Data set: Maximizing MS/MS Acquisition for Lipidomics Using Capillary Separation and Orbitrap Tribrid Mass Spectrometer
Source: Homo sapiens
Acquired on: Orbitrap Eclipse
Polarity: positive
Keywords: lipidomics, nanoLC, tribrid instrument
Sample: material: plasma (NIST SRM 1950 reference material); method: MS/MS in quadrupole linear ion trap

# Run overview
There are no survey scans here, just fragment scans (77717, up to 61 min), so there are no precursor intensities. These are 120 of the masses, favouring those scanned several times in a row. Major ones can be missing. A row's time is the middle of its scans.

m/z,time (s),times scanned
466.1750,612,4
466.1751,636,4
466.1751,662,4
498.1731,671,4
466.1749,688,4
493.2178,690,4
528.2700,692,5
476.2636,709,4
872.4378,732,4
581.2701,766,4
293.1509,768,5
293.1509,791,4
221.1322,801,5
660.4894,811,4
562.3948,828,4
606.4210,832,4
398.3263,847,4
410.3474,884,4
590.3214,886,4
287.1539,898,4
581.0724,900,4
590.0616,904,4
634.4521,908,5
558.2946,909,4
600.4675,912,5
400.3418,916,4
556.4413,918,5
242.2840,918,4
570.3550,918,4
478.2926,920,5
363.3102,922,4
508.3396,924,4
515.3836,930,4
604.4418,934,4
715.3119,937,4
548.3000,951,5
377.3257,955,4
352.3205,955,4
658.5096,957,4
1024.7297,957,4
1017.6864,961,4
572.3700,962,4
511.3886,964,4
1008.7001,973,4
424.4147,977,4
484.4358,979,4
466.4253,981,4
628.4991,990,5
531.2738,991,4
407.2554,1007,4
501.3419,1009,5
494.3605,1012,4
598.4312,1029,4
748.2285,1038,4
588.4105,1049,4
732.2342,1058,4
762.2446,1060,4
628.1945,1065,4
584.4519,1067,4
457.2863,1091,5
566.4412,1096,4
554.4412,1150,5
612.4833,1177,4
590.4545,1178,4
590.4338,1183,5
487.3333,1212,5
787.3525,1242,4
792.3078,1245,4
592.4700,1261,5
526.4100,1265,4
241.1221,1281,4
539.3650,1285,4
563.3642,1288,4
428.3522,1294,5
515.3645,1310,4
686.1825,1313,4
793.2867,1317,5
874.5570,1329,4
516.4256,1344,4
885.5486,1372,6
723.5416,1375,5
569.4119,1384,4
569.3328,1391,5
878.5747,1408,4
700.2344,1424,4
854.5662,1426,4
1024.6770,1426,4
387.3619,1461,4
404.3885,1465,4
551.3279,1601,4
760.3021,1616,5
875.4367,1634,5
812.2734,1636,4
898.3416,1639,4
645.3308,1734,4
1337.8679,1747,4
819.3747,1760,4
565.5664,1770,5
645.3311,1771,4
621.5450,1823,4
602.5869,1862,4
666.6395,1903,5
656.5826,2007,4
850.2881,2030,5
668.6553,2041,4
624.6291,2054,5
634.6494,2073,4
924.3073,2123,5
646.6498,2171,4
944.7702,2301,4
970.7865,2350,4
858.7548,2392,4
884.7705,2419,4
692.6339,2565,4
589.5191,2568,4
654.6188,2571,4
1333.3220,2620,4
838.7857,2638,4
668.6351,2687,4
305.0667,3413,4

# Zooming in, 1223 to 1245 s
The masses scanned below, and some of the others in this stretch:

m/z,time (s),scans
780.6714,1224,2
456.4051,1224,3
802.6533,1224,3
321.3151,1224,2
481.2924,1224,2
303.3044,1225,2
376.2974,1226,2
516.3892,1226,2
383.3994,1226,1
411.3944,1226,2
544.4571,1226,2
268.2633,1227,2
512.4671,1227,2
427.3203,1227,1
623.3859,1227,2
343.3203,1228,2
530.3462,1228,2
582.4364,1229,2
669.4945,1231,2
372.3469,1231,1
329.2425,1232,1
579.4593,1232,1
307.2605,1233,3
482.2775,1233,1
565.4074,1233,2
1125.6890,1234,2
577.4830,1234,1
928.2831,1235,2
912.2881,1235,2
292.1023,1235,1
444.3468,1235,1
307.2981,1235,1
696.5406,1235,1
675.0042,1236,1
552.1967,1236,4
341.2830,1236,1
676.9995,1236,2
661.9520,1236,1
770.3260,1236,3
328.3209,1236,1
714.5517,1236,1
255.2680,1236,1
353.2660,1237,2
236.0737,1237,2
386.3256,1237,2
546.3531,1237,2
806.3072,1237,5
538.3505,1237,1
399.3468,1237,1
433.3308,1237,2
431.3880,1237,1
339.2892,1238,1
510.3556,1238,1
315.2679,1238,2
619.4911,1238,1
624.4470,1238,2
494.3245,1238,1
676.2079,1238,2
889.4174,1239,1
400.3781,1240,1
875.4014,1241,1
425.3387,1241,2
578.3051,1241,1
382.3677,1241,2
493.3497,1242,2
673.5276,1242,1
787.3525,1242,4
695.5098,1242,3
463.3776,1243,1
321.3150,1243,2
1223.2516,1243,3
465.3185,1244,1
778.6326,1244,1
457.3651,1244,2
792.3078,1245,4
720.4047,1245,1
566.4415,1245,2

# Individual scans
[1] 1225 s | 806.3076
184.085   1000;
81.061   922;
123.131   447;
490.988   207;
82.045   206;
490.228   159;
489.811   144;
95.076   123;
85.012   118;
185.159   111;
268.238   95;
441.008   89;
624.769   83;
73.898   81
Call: Not annotated.

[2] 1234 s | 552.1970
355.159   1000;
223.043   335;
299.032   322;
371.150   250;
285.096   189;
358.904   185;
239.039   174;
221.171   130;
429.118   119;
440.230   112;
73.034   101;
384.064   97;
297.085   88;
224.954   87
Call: Likely siloxane background ion. A better scan would help confirm this.

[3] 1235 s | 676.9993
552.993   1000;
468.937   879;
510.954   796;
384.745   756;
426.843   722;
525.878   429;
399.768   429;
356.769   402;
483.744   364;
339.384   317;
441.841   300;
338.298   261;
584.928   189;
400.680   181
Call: Likely inorganic or metal-containing ion.

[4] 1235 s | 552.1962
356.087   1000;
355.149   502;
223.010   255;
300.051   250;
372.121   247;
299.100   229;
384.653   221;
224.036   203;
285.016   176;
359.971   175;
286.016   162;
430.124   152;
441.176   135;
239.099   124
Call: Likely siloxane background ion. A better scan would help confirm this.

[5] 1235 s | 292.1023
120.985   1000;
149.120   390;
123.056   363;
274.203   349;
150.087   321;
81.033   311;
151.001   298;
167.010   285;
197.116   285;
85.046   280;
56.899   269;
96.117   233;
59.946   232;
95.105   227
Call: Not annotated.

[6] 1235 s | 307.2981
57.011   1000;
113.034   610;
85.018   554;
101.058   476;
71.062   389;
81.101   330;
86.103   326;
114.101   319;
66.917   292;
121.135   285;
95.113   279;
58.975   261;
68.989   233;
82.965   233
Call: Unknown.

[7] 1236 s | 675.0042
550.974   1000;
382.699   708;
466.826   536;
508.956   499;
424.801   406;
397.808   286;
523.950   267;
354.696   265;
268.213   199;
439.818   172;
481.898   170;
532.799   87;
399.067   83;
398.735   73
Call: Likely inorganic or metal-containing ion.

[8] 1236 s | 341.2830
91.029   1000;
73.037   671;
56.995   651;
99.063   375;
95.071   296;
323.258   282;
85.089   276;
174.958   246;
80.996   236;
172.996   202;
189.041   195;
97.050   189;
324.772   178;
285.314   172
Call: Unassigned.

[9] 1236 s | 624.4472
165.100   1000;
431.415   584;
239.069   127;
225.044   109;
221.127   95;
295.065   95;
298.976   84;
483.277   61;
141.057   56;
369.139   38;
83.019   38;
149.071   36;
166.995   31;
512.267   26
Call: Ion formula C35H62NO8+; adduct and structure open. Likely class: Prenol lipids. A better scan would help confirm this.
Peaks:
239.069 = C15H11O3+

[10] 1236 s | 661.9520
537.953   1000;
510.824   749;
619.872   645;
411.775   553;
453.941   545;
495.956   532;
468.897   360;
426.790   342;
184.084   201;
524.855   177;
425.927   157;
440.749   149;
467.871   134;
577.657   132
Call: Likely inorganic or metal-containing ion.

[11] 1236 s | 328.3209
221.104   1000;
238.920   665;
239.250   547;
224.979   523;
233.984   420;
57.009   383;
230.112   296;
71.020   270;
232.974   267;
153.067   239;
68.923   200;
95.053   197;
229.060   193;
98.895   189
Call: Tentative composition C20H42NO2+.

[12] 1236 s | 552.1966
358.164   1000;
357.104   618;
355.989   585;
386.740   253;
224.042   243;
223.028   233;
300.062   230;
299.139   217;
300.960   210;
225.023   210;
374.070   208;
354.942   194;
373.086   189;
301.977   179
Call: Likely siloxane background ion. A better scan would help confirm this.

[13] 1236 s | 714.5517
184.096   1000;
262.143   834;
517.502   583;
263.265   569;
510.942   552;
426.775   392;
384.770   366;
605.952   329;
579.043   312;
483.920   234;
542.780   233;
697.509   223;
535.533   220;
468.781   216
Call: Tentative composition C40H76NO9+. Some main peaks are unassigned, so the spectrum may be mixed.

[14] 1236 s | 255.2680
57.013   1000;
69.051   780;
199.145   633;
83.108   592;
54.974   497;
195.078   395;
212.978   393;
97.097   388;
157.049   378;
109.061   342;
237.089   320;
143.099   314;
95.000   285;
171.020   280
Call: Unknown.

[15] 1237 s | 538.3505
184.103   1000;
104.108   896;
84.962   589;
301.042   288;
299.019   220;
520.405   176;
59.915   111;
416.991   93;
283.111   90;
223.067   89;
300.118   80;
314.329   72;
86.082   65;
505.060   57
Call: Tentative composition C26H53NO8P+.

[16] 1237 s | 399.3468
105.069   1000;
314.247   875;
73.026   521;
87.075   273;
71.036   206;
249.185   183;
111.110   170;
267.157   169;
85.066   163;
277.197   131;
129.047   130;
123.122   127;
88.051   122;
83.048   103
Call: Tentative composition C24H47O4+.

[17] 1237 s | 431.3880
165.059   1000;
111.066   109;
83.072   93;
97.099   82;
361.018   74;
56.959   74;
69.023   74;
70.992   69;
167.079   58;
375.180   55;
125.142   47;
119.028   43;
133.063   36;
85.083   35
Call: Ion formula C29H51O2+; adduct and structure open. A better scan would help confirm this. Some main peaks are unassigned, so the spectrum may be mixed.

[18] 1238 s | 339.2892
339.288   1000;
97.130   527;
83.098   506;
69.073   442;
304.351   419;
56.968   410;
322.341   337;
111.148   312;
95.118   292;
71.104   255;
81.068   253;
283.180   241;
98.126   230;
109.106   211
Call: Tentative composition C21H39O3+. Another ion of the same compound would help confirm this. Some main peaks are unassigned, so the spectrum may be mixed.

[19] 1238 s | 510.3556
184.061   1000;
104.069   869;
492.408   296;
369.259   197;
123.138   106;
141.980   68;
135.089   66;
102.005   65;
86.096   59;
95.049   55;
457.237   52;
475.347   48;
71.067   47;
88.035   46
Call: No confident match or formula.

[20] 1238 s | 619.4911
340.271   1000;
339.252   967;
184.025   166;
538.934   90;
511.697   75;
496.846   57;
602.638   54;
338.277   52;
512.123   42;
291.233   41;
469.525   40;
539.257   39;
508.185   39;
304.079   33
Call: Tentative composition C36H68NaO6+.

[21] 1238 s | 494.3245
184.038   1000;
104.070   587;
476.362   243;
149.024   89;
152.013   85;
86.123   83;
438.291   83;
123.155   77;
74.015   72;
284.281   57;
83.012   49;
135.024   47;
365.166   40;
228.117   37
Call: Tentative composition C24H49NO7P+.

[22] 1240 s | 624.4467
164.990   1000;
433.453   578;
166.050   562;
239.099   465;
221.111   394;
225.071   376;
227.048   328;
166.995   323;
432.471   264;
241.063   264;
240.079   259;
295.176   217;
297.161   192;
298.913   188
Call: Ion formula C35H62NO8+; adduct and structure open. A better scan would help confirm this.

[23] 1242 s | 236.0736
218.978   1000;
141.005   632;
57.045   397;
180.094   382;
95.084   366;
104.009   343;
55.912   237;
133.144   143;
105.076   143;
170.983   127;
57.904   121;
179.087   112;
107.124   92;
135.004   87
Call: Tentative composition C12H14NO2S+. A better scan would help confirm this. Some main peaks are unassigned, so the spectrum may be mixed.

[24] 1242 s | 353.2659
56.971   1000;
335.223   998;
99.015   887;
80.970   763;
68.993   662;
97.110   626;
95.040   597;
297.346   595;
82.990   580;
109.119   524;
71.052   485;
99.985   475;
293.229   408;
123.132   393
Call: Unknown.

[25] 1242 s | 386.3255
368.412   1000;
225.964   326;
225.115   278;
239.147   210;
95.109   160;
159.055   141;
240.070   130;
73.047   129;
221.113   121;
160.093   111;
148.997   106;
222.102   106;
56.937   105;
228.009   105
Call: Unknown.

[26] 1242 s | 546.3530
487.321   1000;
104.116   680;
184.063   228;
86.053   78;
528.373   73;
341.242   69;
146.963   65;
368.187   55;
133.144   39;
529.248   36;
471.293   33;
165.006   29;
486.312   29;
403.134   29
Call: Tentative composition C26H54NNaO7P+. Another ion of the same compound would help confirm this.

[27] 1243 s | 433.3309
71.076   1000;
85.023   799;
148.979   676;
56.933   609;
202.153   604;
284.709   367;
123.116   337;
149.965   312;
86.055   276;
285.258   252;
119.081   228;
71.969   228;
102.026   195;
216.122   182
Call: Tentative composition C27H45O4+. Some main peaks are unassigned, so the spectrum may be mixed.

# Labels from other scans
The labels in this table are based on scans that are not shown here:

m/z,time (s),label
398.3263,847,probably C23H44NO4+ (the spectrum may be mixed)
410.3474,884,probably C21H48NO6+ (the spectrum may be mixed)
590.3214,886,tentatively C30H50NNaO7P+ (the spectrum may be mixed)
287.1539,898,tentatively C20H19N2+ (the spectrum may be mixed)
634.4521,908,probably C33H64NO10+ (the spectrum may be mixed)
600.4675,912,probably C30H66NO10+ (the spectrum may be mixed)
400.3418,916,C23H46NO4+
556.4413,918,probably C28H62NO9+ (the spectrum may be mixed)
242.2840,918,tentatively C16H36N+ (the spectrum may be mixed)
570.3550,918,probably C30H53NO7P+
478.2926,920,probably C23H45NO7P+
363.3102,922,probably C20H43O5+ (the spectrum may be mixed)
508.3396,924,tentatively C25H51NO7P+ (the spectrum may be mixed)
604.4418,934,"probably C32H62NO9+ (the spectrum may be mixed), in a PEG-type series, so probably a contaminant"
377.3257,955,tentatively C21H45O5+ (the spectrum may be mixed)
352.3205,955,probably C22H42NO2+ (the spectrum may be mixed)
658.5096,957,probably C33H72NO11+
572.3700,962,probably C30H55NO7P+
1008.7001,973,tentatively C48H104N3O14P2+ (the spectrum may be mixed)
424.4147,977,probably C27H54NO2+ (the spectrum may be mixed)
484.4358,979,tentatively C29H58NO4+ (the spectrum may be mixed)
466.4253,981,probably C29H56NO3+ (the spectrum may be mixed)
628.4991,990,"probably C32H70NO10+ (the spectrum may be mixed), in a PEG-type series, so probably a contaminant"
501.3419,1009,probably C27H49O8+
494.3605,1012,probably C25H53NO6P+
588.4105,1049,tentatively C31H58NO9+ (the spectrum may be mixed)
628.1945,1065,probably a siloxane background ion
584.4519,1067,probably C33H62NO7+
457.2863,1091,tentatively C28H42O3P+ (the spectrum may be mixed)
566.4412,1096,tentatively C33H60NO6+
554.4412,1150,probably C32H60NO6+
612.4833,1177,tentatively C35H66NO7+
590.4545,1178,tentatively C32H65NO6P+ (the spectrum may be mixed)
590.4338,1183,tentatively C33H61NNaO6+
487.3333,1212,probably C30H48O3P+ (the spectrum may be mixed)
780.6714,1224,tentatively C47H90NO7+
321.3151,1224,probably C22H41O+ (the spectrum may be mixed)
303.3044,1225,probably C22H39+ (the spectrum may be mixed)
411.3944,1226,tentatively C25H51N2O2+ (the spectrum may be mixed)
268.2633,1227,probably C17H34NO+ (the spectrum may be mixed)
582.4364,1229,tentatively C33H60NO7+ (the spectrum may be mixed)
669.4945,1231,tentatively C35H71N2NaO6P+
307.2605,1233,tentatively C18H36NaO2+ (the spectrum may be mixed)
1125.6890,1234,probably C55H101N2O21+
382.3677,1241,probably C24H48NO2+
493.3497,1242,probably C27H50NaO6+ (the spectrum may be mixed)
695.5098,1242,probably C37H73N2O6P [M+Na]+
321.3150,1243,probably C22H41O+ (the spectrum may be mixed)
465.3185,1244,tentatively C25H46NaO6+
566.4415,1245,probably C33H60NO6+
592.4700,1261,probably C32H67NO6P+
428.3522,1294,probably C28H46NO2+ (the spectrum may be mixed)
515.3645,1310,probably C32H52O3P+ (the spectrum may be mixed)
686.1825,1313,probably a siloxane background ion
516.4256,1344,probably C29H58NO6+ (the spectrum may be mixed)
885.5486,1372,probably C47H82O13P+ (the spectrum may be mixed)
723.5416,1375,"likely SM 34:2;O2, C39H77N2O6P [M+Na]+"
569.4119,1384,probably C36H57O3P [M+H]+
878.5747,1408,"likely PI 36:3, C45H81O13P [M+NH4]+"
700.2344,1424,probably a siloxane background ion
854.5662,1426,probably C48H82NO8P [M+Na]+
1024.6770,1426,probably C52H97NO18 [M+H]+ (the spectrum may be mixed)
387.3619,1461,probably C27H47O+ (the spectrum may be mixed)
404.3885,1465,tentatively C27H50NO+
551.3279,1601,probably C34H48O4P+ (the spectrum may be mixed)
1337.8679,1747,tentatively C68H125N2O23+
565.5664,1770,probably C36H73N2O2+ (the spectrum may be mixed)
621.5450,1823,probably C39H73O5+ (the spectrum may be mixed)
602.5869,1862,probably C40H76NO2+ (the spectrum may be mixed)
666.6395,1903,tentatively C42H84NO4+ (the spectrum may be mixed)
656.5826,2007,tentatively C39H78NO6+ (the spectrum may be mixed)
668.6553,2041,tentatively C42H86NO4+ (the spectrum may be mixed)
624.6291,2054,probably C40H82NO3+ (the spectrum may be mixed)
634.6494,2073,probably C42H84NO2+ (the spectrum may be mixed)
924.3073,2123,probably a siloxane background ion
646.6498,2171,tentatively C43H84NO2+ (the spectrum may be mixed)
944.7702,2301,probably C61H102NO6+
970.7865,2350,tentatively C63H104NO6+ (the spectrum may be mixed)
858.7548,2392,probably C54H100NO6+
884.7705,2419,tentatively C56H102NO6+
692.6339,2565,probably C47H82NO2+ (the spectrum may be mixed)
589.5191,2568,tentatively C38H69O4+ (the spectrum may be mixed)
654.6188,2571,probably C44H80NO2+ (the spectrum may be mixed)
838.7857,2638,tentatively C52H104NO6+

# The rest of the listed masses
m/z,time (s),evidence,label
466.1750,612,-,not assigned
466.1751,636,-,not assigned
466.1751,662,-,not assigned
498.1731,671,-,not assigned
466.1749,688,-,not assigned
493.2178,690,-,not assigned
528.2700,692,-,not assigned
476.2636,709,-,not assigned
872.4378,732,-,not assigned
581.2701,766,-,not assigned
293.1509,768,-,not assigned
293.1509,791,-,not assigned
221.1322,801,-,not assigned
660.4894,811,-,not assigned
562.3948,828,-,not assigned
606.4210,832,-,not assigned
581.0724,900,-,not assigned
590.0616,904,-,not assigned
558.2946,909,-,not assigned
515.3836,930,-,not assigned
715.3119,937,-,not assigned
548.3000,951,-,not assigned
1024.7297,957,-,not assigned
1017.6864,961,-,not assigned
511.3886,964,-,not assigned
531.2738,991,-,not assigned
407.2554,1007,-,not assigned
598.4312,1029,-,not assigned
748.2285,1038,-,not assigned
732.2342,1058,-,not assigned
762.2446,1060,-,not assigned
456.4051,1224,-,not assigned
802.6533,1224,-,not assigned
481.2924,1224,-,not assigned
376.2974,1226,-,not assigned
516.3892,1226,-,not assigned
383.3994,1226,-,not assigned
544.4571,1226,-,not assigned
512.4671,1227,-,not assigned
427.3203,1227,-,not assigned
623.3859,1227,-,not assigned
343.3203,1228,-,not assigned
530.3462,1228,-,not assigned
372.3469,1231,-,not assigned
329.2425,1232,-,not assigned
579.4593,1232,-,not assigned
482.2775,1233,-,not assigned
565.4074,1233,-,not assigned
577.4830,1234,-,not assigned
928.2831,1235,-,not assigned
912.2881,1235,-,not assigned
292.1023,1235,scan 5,not assigned
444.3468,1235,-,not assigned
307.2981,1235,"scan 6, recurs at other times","not assigned (perhaps background, or a peak's tail)"
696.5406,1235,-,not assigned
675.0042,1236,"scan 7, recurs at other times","probably an inorganic or metal-containing ion (perhaps background, or a peak's tail)"
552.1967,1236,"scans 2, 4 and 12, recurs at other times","probably a siloxane background ion (perhaps background, or a peak's tail)"
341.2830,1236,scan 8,not assigned
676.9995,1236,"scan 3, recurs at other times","probably an inorganic or metal-containing ion (perhaps background, or a peak's tail)"
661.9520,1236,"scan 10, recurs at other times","probably an inorganic or metal-containing ion (perhaps background, or a peak's tail)"
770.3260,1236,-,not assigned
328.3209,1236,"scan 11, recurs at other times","tentatively C20H42NO2+ (perhaps background, or a peak's tail)"
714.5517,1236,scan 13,tentatively C40H76NO9+ (the spectrum may be mixed)
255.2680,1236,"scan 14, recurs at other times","not assigned (perhaps background, or a peak's tail)"
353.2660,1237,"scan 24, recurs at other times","not assigned (perhaps background, or a peak's tail)"
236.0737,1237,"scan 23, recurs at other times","tentatively C12H14NO2S+ (the spectrum may be mixed) (perhaps background, or a peak's tail)"
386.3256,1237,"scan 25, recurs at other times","not assigned (perhaps background, or a peak's tail)"
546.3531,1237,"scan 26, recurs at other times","tentatively C26H54NNaO7P+ (perhaps background, or a peak's tail)"
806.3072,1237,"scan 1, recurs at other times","not assigned (perhaps background, or a peak's tail)"
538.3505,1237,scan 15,tentatively C26H53NO8P+
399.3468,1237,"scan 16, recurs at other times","tentatively C24H47O4+ (perhaps background, or a peak's tail)"
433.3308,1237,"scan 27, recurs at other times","tentatively C27H45O4+ (the spectrum may be mixed) (perhaps background, or a peak's tail)"
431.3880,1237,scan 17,probably C29H51O2+ (the spectrum may be mixed)
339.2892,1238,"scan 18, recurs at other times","tentatively C21H39O3+ (the spectrum may be mixed) (perhaps background, or a peak's tail)"
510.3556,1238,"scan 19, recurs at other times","not assigned (perhaps background, or a peak's tail)"
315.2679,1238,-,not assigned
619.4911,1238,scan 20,tentatively C36H68NaO6+
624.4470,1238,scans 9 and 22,probably C35H62NO8+
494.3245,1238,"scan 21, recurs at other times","tentatively C24H49NO7P+ (perhaps background, or a peak's tail)"
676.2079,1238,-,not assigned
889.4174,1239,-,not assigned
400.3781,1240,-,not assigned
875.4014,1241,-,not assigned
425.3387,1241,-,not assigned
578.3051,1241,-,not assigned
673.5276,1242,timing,probably [M+H]+ of the molecule that gives 695.5098 (C37H73N2O6P)
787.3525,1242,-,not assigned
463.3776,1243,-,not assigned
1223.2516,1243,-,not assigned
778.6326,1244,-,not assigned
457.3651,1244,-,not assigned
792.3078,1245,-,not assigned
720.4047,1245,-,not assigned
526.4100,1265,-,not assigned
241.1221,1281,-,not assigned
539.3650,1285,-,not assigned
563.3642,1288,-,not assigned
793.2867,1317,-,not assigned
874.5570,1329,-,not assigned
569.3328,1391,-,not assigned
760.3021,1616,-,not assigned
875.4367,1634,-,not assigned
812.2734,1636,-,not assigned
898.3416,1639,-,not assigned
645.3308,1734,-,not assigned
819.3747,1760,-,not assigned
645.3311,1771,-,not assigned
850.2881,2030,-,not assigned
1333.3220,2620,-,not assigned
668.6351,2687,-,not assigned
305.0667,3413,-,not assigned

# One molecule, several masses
- At 1242 s, 2 masses probably come from one molecule, C37H73N2O6P: 695.5098 [M+Na]+ and 673.5276 [M+H]+.